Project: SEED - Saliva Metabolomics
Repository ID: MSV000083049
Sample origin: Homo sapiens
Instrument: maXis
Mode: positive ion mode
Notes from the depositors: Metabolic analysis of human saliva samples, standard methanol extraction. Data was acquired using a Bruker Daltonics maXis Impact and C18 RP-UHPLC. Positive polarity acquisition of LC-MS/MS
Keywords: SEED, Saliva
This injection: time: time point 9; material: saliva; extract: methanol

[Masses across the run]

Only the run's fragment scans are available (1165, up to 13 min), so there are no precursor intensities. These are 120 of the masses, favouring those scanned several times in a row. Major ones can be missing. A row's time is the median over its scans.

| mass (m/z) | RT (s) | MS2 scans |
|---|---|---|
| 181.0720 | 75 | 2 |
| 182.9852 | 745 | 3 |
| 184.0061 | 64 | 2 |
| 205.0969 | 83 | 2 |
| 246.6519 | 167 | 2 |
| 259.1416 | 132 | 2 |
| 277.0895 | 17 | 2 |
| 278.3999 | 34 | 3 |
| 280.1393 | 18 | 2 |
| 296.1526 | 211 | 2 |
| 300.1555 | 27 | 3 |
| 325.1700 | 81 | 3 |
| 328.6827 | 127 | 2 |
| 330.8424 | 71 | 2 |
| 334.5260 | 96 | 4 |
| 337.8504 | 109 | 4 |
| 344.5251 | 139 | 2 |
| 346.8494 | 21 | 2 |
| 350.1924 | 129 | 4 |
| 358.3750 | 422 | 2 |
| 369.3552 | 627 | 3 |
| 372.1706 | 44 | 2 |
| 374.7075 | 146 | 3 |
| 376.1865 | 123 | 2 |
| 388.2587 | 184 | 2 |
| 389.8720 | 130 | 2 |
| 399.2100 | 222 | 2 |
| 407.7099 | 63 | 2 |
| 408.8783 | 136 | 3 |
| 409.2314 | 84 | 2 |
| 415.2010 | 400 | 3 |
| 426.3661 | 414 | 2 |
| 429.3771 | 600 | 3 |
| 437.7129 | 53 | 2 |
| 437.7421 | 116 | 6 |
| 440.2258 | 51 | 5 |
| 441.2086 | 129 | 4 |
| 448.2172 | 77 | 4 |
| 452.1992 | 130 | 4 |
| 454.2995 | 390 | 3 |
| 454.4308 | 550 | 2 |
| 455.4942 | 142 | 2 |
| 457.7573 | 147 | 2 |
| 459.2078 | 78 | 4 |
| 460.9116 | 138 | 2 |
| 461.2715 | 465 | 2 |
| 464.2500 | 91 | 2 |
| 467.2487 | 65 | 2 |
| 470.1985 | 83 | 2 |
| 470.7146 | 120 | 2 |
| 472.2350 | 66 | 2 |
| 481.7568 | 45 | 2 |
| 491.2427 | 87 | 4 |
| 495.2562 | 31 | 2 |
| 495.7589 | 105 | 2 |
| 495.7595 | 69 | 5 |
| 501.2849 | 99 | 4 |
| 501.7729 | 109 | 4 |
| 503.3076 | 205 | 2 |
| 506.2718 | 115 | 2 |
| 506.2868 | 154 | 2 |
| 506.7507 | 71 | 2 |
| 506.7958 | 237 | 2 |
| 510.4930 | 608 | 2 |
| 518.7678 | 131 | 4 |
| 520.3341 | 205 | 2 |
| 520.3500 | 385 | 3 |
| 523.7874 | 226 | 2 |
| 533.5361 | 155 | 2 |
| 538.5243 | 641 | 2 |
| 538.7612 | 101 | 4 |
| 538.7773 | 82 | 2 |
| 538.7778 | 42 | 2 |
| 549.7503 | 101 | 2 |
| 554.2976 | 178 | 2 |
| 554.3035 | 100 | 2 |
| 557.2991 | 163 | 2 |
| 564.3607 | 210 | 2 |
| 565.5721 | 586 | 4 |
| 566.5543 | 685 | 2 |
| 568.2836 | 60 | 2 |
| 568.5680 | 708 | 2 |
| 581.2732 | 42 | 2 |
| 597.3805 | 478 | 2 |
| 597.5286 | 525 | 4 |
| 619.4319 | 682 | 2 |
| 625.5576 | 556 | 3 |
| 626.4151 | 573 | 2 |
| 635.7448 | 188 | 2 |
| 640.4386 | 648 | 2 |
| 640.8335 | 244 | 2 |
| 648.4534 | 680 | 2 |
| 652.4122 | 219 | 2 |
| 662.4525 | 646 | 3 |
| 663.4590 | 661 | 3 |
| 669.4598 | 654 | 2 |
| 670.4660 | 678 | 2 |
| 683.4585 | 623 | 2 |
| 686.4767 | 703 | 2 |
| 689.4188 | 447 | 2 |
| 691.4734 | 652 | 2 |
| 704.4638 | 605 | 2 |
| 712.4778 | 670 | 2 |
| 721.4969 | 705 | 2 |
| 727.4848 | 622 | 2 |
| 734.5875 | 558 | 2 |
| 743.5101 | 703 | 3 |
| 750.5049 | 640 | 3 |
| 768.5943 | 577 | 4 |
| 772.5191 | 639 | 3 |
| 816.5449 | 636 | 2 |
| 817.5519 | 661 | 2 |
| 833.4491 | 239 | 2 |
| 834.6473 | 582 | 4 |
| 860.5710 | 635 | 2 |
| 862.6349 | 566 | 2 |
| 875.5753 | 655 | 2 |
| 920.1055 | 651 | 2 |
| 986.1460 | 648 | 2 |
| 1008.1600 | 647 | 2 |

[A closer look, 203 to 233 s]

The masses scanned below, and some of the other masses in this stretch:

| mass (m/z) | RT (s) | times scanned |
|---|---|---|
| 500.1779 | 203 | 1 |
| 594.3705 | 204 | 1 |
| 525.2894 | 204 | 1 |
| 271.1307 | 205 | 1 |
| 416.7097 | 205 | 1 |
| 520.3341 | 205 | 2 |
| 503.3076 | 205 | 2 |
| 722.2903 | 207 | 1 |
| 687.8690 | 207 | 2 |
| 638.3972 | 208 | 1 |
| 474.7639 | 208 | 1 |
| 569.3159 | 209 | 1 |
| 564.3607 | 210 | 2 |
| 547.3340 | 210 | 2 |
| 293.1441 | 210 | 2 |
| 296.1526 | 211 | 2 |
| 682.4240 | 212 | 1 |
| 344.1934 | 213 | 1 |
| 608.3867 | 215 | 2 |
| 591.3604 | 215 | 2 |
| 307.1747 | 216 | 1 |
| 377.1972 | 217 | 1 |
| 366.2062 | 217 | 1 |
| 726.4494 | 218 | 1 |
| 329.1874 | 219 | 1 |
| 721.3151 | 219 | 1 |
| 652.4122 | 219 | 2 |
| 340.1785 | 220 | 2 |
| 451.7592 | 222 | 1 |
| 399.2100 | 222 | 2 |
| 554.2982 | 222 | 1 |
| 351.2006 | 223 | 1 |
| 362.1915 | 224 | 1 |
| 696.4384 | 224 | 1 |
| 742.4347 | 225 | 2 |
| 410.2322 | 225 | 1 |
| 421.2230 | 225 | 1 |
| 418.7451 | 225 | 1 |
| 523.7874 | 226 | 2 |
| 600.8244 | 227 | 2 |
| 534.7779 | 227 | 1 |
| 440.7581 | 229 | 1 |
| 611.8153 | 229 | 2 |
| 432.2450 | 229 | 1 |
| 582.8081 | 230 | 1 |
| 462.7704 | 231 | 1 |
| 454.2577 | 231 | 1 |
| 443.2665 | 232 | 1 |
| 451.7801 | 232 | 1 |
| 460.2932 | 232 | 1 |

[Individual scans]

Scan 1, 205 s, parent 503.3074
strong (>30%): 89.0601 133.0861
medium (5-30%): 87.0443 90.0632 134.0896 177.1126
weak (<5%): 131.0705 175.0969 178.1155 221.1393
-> C22H46O12, seen as [M+H]+. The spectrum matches undecaethylene glycol, OCCOCCOCCOCCOCCOCCOCCOCCOCCOCCOCCO (MSI level 2).
Fragment ions:
  221.1393 C10H21O5+ (*CCOCCOCCOCCOCCO)
  177.1126 C8H17O4+ (*CCOCCOCCOCCO)
  175.0969 C8H15O4+
  133.0861 C6H13O3+ (*CCOCCOCCO)
  131.0705 C6H11O3+
  89.0601 C4H9O2+ (*CCOCCO)
  87.0443 C4H7O2+

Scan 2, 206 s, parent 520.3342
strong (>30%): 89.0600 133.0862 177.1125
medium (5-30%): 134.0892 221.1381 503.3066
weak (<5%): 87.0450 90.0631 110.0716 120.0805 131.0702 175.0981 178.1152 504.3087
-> Comes out with scan 1, and the two masses fit one molecule, C22H46O12, as [M+H]+ there and [M+NH4]+ here. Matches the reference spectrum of undecaethylene glycol. Formula C22H46O12, ion [M+NH4]+, structure OCCOCCOCCOCCOCCOCCOCCOCCOCCOCCOCCO.
Fragment ions:
  503.3066 C22H47O12+ (loss of NH3)
  221.1381 C10H21O5+ (*CCOCCOCCOCCOCCO)
  177.1125 C8H17O4+ (*CCOCCOCCOCCO)
  175.0981 C8H15O4+
  133.0862 C6H13O3+ (*CCOCCOCCO)
  131.0702 C6H11O3+
  89.0600 C4H9O2+ (*CCOCCO)
  87.0450 C4H7O2+

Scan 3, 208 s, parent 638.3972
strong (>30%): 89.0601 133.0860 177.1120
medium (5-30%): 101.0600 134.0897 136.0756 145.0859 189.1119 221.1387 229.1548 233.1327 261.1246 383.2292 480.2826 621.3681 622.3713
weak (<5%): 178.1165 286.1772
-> Ion C27H60NO15+, likely [M+NH4]+ of C27H56O15; structure open. Confidence 0.90. Class: Glycerolipids.
Fragment ions:
  621.3681 C27H57O15+ (loss of NH3)
  233.1327 C18H17+
  221.1387 C10H21O5+
  189.1119 C9H17O4+
  177.1120 C8H17O4+
  145.0859 C7H13O3+
  133.0860 C6H13O3+
  101.0600 C5H9O2+
  89.0601 C4H9O2+
Possible structures for C27H56O15 [M+NH4]+ (probability):
  0.11 OCCOCCOCCOCCOCCOCCOCCOCCOCCOCCOCCOCOCCOCCO
  0.10 OCCOCCOCCOCCOCCOCCOCC(O)COCCOCCOCCOCCOCCOCCO (in silico)
  0.79 not listed

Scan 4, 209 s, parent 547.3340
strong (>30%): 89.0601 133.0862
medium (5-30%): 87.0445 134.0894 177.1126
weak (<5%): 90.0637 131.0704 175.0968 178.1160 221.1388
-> Likely dodecaethylene glycol, OCCOCCOCCOCCOCCOCCOCCOCCOCCOCCOCCOCCO (C24H50O13, [M+H]+). Confidence 0.83. Class: Organooxygen compounds.
Fragment ions:
  177.1126 C8H17O4+ (*CCOCCOCCOCCO)
  133.0862 C6H13O3+ (*CCOCCOCCO)
  131.0704 C6H11O3+
  89.0601 C4H9O2+ (*CCOCCO)
  87.0445 C4H7O2+
Possible structures for C24H50O13 [M+H]+ (probability):
  0.83 dodecaethylene glycol, OCCOCCOCCOCCOCCOCCOCCOCCOCCOCCOCCOCCO
  0.17 not listed

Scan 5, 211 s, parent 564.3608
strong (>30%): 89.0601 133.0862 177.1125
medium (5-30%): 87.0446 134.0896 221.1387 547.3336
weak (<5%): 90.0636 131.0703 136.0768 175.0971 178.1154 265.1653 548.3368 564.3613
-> Appears at about the same time as scan 4, and the two masses fit one molecule, C24H50O13, as [M+H]+ there and [M+NH4]+ here. Putatively dodecaethylene glycol (C24H50O13, [M+NH4]+): OCCOCCOCCOCCOCCOCCOCCOCCOCCOCCOCCOCCO.
Fragment ions:
  564.3613 precursor
  547.3336 C24H51O13+ (loss of NH3)
  265.1653 C12H25O6+ (*CCOCCOCCOCCOCCOCCO)
  221.1387 C10H21O5+ (*CCOCCOCCOCCOCCO)
  177.1125 C8H17O4+ (*CCOCCOCCOCCO)
  175.0971 C8H15O4+
  133.0862 C6H13O3+ (*CCOCCOCCO)
  131.0703 C6H11O3+
  89.0601 C4H9O2+ (*CCOCCO)
  87.0446 C4H7O2+

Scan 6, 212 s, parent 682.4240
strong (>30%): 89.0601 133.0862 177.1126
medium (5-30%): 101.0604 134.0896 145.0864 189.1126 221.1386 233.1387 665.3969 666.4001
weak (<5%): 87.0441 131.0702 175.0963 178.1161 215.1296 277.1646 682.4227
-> Ion C29H64NO16+, likely [M+NH4]+ of C29H60O16; structure open. Confidence 0.80.
Fragment ions:
  682.4227 precursor
  665.3969 C29H61O16+ (loss of NH3)
  277.1646 C13H25O6+
  233.1387 C11H21O5+
  221.1386 C10H21O5+
  189.1126 C9H17O4+
  177.1126 C8H17O4+
  145.0864 C7H13O3+
  133.0862 C6H13O3+
  131.0702 C6H11O3+
  101.0604 C5H9O2+
  89.0601 C4H9O2+
  87.0441 C4H7O2+
Possible structures for C29H60O16 [M+NH4]+ (probability):
  0.12 OCCOCCOCCOCCOCCOCCOCCOCC(O)COCCOCCOCCOCCOCCOCCO (in silico)
  0.05 COC(O)COCCOCCOCCOCCOCCOCCOCCOCCOCCOCCOCCOCCOCCO
  0.04 OCCOCCOCCOCCOCCOCCOCC(O)CC(O)COCCOCCOCCOCCOCCOCCO (in silico)
  0.79 not listed

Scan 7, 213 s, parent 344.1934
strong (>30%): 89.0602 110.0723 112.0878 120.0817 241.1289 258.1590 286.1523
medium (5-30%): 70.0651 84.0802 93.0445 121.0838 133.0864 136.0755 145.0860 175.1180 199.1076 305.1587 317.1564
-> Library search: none. No formula scored well. By mass alone: 89.0602 C4H9O2+, 84.0802 C5H10N+, 70.0651 C4H8N+.

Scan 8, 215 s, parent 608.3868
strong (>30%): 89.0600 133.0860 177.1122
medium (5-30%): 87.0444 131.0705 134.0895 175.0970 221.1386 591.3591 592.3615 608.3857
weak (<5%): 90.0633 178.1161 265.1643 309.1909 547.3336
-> HO-PEG13-OH, C26H54O14, [M+NH4]+, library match (level 2). SMILES OCCOCCOCCOCCOCCOCCOCCOCCOCCOCCOCCOCCOCCO.
Fragment ions:
  608.3857 precursor
  309.1909 C14H29O7+ (*CCOCCOCCOCCOCCOCCOCCO)
  265.1643 C12H25O6+ (*CCOCCOCCOCCOCCOCCO)
  221.1386 C10H21O5+ (*CCOCCOCCOCCOCCO)
  177.1122 C8H17O4+ (*CCOCCOCCOCCO)
  133.0860 C6H13O3+ (*CCOCCOCCO)
  89.0600 C4H9O2+ (*CCOCCO)
  87.0444 C4H7O2+

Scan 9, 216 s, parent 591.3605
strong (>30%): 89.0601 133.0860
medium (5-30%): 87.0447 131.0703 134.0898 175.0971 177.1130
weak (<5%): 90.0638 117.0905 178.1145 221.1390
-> Comes out with scan 8, and the two masses fit one molecule, C26H54O14, as [M+NH4]+ there and [M+H]+ here. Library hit: HO-PEG13-OH; C26H54O14; [M+H]+; OCCOCCOCCOCCOCCOCCOCCOCCOCCOCCOCCOCCOCCO.
Fragment ions:
  221.1390 C10H21O5+ (*CCOCCOCCOCCOCCO)
  177.1130 C8H17O4+ (*CCOCCOCCOCCO)
  175.0971 C8H15O4+
  133.0860 C6H13O3+ (*CCOCCOCCO)
  131.0703 C6H11O3+
  117.0905 C6H13O2+
  89.0601 C4H9O2+ (*CCOCCO)
  87.0447 C4H7O2+

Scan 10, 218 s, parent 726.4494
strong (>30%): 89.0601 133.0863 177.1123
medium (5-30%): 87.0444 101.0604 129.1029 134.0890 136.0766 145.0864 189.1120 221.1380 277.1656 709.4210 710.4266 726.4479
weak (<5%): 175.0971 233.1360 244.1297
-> Ion C31H68NO17+, likely [M+NH4]+ of C31H64O17; structure open. Confidence 0.78.
Fragment ions:
  726.4479 precursor
  709.4210 C31H65O17+ (loss of NH3)
  277.1656 C13H25O6+
  221.1380 C10H21O5+
  189.1120 C9H17O4+
  177.1123 C8H17O4+
  175.0971 C8H15O4+
  145.0864 C7H13O3+
  133.0863 C6H13O3+
  101.0604 C5H9O2+
  89.0601 C4H9O2+
  87.0444 C4H7O2+
Possible structures for C31H64O17 [M+NH4]+ (probability):
  0.10 OCCOCCOCCOCCOCCOCCOCCOCC(O)COCCOCCOCCOCCOCCOCCOCCO (in silico)
  0.90 not listed

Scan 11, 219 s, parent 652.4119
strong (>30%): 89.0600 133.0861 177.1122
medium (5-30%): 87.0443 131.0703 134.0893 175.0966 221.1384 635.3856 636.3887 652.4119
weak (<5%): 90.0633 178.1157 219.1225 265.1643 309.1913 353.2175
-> [M+NH4]+ of C28H58O15. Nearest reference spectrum HO-PEG14-OH, OCCOCCOCCOCCOCCOCCOCCOCCOCCOCCOCCOCCOCCOCCO; the fit is partial, so an isomer is as likely.
Fragment ions:
  652.4119 precursor
  635.3856 C28H59O15+ (loss of NH3)
  353.2175 C16H33O8+
  221.1384 C10H21O5+
  177.1122 C8H17O4+
  175.0966 C8H15O4+
  133.0861 C6H13O3+
  131.0703 C6H11O3+
  89.0600 C4H9O2+
  87.0443 C4H7O2+

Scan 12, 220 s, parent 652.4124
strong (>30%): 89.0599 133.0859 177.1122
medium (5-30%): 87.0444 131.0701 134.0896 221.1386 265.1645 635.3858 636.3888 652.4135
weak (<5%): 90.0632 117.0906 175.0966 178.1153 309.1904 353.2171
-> Formula C28H58O15, ion [M+NH4]+. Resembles HO-PEG14-OH (O(CCOCCOCCOCCOCCO)CCOCCOCCOCCOCCOCCOCCOCCOCCO) but not peak for peak; possibly an isomer.
Fragment ions:
  652.4135 precursor
  635.3858 C28H59O15+ (loss of NH3)
  353.2171 C16H33O8+
  221.1386 C10H21O5+
  177.1122 C8H17O4+
  175.0966 C8H15O4+
  133.0859 C6H13O3+
  131.0701 C6H11O3+
  117.0906 C6H13O2+
  89.0599 C4H9O2+
  87.0444 C4H7O2+

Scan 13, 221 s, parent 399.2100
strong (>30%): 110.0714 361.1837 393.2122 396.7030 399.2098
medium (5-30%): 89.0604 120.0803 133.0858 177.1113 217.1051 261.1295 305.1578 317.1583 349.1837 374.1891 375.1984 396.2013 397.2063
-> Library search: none. No formula scored well. By mass alone: 89.0604 C4H9O2+.

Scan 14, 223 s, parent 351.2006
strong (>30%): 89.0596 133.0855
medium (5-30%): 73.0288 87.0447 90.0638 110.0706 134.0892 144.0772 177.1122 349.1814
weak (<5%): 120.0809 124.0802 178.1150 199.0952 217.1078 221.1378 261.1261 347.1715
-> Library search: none. No formula scored well. By mass alone: 89.0596 C4H9O2+, 87.0447 C4H7O2+, 73.0288 C3H5O2+.

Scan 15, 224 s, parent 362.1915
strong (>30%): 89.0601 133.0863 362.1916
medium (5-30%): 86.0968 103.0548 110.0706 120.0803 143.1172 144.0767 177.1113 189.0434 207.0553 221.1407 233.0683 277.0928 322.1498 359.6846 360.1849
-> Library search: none. No formula scored well. By mass alone: 89.0601 C4H9O2+, 86.0968 C5H12N+.

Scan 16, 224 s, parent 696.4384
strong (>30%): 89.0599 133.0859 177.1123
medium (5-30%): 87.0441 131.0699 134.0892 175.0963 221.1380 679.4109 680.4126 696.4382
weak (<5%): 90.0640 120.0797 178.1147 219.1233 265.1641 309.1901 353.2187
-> Likely HO-PEG15-OH, OCCOCCOCCOCCOCCOCCOCCOCCOCCOCCOCCOCCOCCOCCOCCO (C30H62O16, [M+NH4]+). Confidence 0.75. Class: Organooxygen compounds.
Fragment ions:
  696.4382 precursor
  679.4109 C30H63O16+ (loss of NH3)
  309.1901 C14H29O7+ (*CCOCCOCCOCCOCCOCCOCCO)
  265.1641 C12H25O6+ (*CCOCCOCCOCCOCCOCCO)
  221.1380 C10H21O5+ (*CCOCCOCCOCCOCCO)
  177.1123 C8H17O4+ (*CCOCCOCCOCCO)
  175.0963 C8H15O4+
  133.0859 C6H13O3+ (*CCOCCOCCO)
  131.0699 C6H11O3+
  89.0599 C4H9O2+ (*CCOCCO)
  87.0441 C4H7O2+
Possible structures for C30H62O16 [M+NH4]+ (probability):
  0.75 HO-PEG15-OH, OCCOCCOCCOCCOCCOCCOCCOCCOCCOCCOCCOCCOCCOCCOCCO
  0.25 not listed

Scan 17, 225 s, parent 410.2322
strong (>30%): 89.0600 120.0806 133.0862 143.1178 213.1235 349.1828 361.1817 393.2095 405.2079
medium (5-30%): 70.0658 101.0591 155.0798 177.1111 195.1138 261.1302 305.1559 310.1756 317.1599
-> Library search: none. Tentative formulas, best first: C17H36N3O6S+ 0.45. By mass alone: 89.0600 C4H9O2+, 70.0658 C4H8N+.

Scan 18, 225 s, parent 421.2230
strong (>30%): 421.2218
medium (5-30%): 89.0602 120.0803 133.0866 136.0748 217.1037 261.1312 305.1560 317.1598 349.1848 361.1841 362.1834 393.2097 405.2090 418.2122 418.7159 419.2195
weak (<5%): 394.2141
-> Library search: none. No formula scored well. By mass alone: 89.0602 C4H9O2+.

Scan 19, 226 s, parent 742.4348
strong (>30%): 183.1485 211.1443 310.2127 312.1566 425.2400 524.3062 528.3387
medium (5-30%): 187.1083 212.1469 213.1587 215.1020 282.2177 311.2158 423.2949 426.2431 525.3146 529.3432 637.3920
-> Ion C34H60N7O11+, likely [M+H]+ of C34H59N7O11; structure open. Confidence 0.96.
Fragment ions:
  637.3920 C31H53N6O8+
  282.2177 C15H28N3O2+
  211.1443 C11H19N2O2+
  187.1083 C8H15N2O3+
  183.1485 C10H19N2O+

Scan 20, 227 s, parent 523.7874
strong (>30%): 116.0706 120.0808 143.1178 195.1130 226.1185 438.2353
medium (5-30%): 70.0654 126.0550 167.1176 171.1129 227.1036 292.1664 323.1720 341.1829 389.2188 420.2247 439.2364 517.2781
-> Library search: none. No formula scored well. By mass alone: 116.0706 C5H10NO2+, 70.0654 C4H8N+.

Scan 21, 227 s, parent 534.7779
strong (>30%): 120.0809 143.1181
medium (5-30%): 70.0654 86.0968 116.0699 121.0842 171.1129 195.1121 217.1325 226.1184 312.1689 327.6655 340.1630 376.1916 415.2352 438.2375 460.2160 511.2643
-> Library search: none. No formula scored well. By mass alone: 116.0699 C5H10NO2+, 86.0968 C5H12N+, 70.0654 C4H8N+.

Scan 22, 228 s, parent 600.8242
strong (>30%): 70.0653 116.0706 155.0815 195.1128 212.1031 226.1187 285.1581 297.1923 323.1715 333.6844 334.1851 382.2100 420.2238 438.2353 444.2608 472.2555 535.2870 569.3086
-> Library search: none. No formula scored well. By mass alone: 116.0706 C5H10NO2+, 70.0653 C4H8N+.

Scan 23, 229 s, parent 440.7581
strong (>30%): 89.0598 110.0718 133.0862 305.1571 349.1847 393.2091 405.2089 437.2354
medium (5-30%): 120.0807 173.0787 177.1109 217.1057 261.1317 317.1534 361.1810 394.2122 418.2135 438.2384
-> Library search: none. No formula scored well. By mass alone: 89.0598 C4H9O2+.

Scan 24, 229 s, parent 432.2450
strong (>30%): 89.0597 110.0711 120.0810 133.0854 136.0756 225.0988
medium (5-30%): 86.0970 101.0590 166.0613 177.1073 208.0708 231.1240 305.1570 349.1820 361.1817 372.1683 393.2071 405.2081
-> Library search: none. No formula scored well. By mass alone: 89.0597 C4H9O2+, 86.0970 C5H12N+.

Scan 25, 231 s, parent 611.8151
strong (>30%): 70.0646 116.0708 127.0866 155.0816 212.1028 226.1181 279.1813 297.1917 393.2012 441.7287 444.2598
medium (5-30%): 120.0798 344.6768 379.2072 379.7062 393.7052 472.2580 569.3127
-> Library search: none. No formula scored well. By mass alone: 116.0708 C5H10NO2+, 70.0646 C4H8N+.

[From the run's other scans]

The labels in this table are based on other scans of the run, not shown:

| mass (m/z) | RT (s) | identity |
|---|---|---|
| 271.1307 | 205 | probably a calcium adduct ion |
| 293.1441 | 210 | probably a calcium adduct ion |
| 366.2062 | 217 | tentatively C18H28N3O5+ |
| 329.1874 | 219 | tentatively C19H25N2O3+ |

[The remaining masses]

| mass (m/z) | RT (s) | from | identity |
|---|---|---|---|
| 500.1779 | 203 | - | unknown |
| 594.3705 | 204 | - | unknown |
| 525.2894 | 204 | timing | probably [M+Na]+ of the molecule that gives 503.3076 (putatively undecaethylene glycol), usually a lab contaminant |
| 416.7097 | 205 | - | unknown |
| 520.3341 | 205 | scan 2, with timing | probably [M+NH4]+ of the molecule that gives 503.3076 (putatively undecaethylene glycol), usually a lab contaminant |
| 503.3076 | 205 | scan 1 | putatively undecaethylene glycol, C22H46O12 [M+H]+, usually a lab contaminant |
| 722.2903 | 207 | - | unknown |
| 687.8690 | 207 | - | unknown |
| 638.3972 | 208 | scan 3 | probably C27H56O15 [M+NH4]+ |
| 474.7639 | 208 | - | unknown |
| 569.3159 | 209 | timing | probably [M+Na]+ of the molecule that gives 547.3340 (likely dodecaethylene glycol), usually a lab contaminant |
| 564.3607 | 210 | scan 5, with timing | probably [M+NH4]+ of the molecule that gives 547.3340 (likely dodecaethylene glycol), usually a lab contaminant |
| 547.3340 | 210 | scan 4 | likely dodecaethylene glycol, C24H50O13 [M+H]+, usually a lab contaminant |
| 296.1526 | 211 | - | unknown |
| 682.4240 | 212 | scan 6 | probably C29H60O16 [M+NH4]+ |
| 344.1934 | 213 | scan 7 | unknown |
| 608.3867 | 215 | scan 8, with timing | probably [M+NH4]+ of the molecule that gives 591.3604 (putatively HO-PEG13-OH), usually a lab contaminant |
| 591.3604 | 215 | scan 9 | putatively HO-PEG13-OH, C26H54O14 [M+H]+, usually a lab contaminant |
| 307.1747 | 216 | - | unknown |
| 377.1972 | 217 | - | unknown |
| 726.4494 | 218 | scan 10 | probably C31H64O17 [M+NH4]+ |
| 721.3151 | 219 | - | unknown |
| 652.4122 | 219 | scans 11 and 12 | tentatively HO-PEG14-OH or an isomer, C28H58O15 [M+NH4]+, usually a lab contaminant |
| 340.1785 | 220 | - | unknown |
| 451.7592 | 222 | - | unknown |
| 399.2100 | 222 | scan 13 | unknown |
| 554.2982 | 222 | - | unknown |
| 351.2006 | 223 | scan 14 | unknown |
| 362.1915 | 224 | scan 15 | unknown |
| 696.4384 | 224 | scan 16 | likely HO-PEG15-OH, C30H62O16 [M+NH4]+, usually a lab contaminant |
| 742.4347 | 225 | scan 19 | probably C34H59N7O11 [M+H]+ |
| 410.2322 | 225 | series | probably a PEG-type polymer or detergent, in a series with steps of C2H4O |
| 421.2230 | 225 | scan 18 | unknown |
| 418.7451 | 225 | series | probably a PEG-type polymer or detergent, in a series with steps of C2H4O |
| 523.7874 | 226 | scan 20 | unknown |
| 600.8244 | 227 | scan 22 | unknown |
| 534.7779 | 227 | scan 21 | unknown |
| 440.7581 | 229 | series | probably a PEG-type polymer or detergent, in a series with steps of C2H4O |
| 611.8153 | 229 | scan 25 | unknown |
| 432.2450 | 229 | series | probably a PEG-type polymer or detergent, in a series with steps of C2H4O |
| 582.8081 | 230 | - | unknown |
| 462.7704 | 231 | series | probably a PEG-type polymer or detergent, in a series with steps of C2H4O |
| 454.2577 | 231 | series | probably a PEG-type polymer or detergent, in a series with steps of C2H4O |
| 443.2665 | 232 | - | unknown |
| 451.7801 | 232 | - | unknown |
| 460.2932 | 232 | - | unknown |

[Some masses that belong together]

- At 205 s, 3 masses probably come from one molecule, putatively undecaethylene glycol (C22H46O12), usually a lab contaminant: 503.3076 [M+H]+, 525.2894 [M+Na]+ and 520.3341 [M+NH4]+.
- At 210 s, 3 masses probably come from one molecule, likely dodecaethylene glycol (C24H50O13), usually a lab contaminant: 547.3340 [M+H]+, 569.3159 [M+Na]+ and 564.3607 [M+NH4]+.
- At 215 s, 2 masses probably come from one molecule, putatively HO-PEG13-OH (C26H54O14), usually a lab contaminant: 591.3604 [M+H]+ and 608.3867 [M+NH4]+.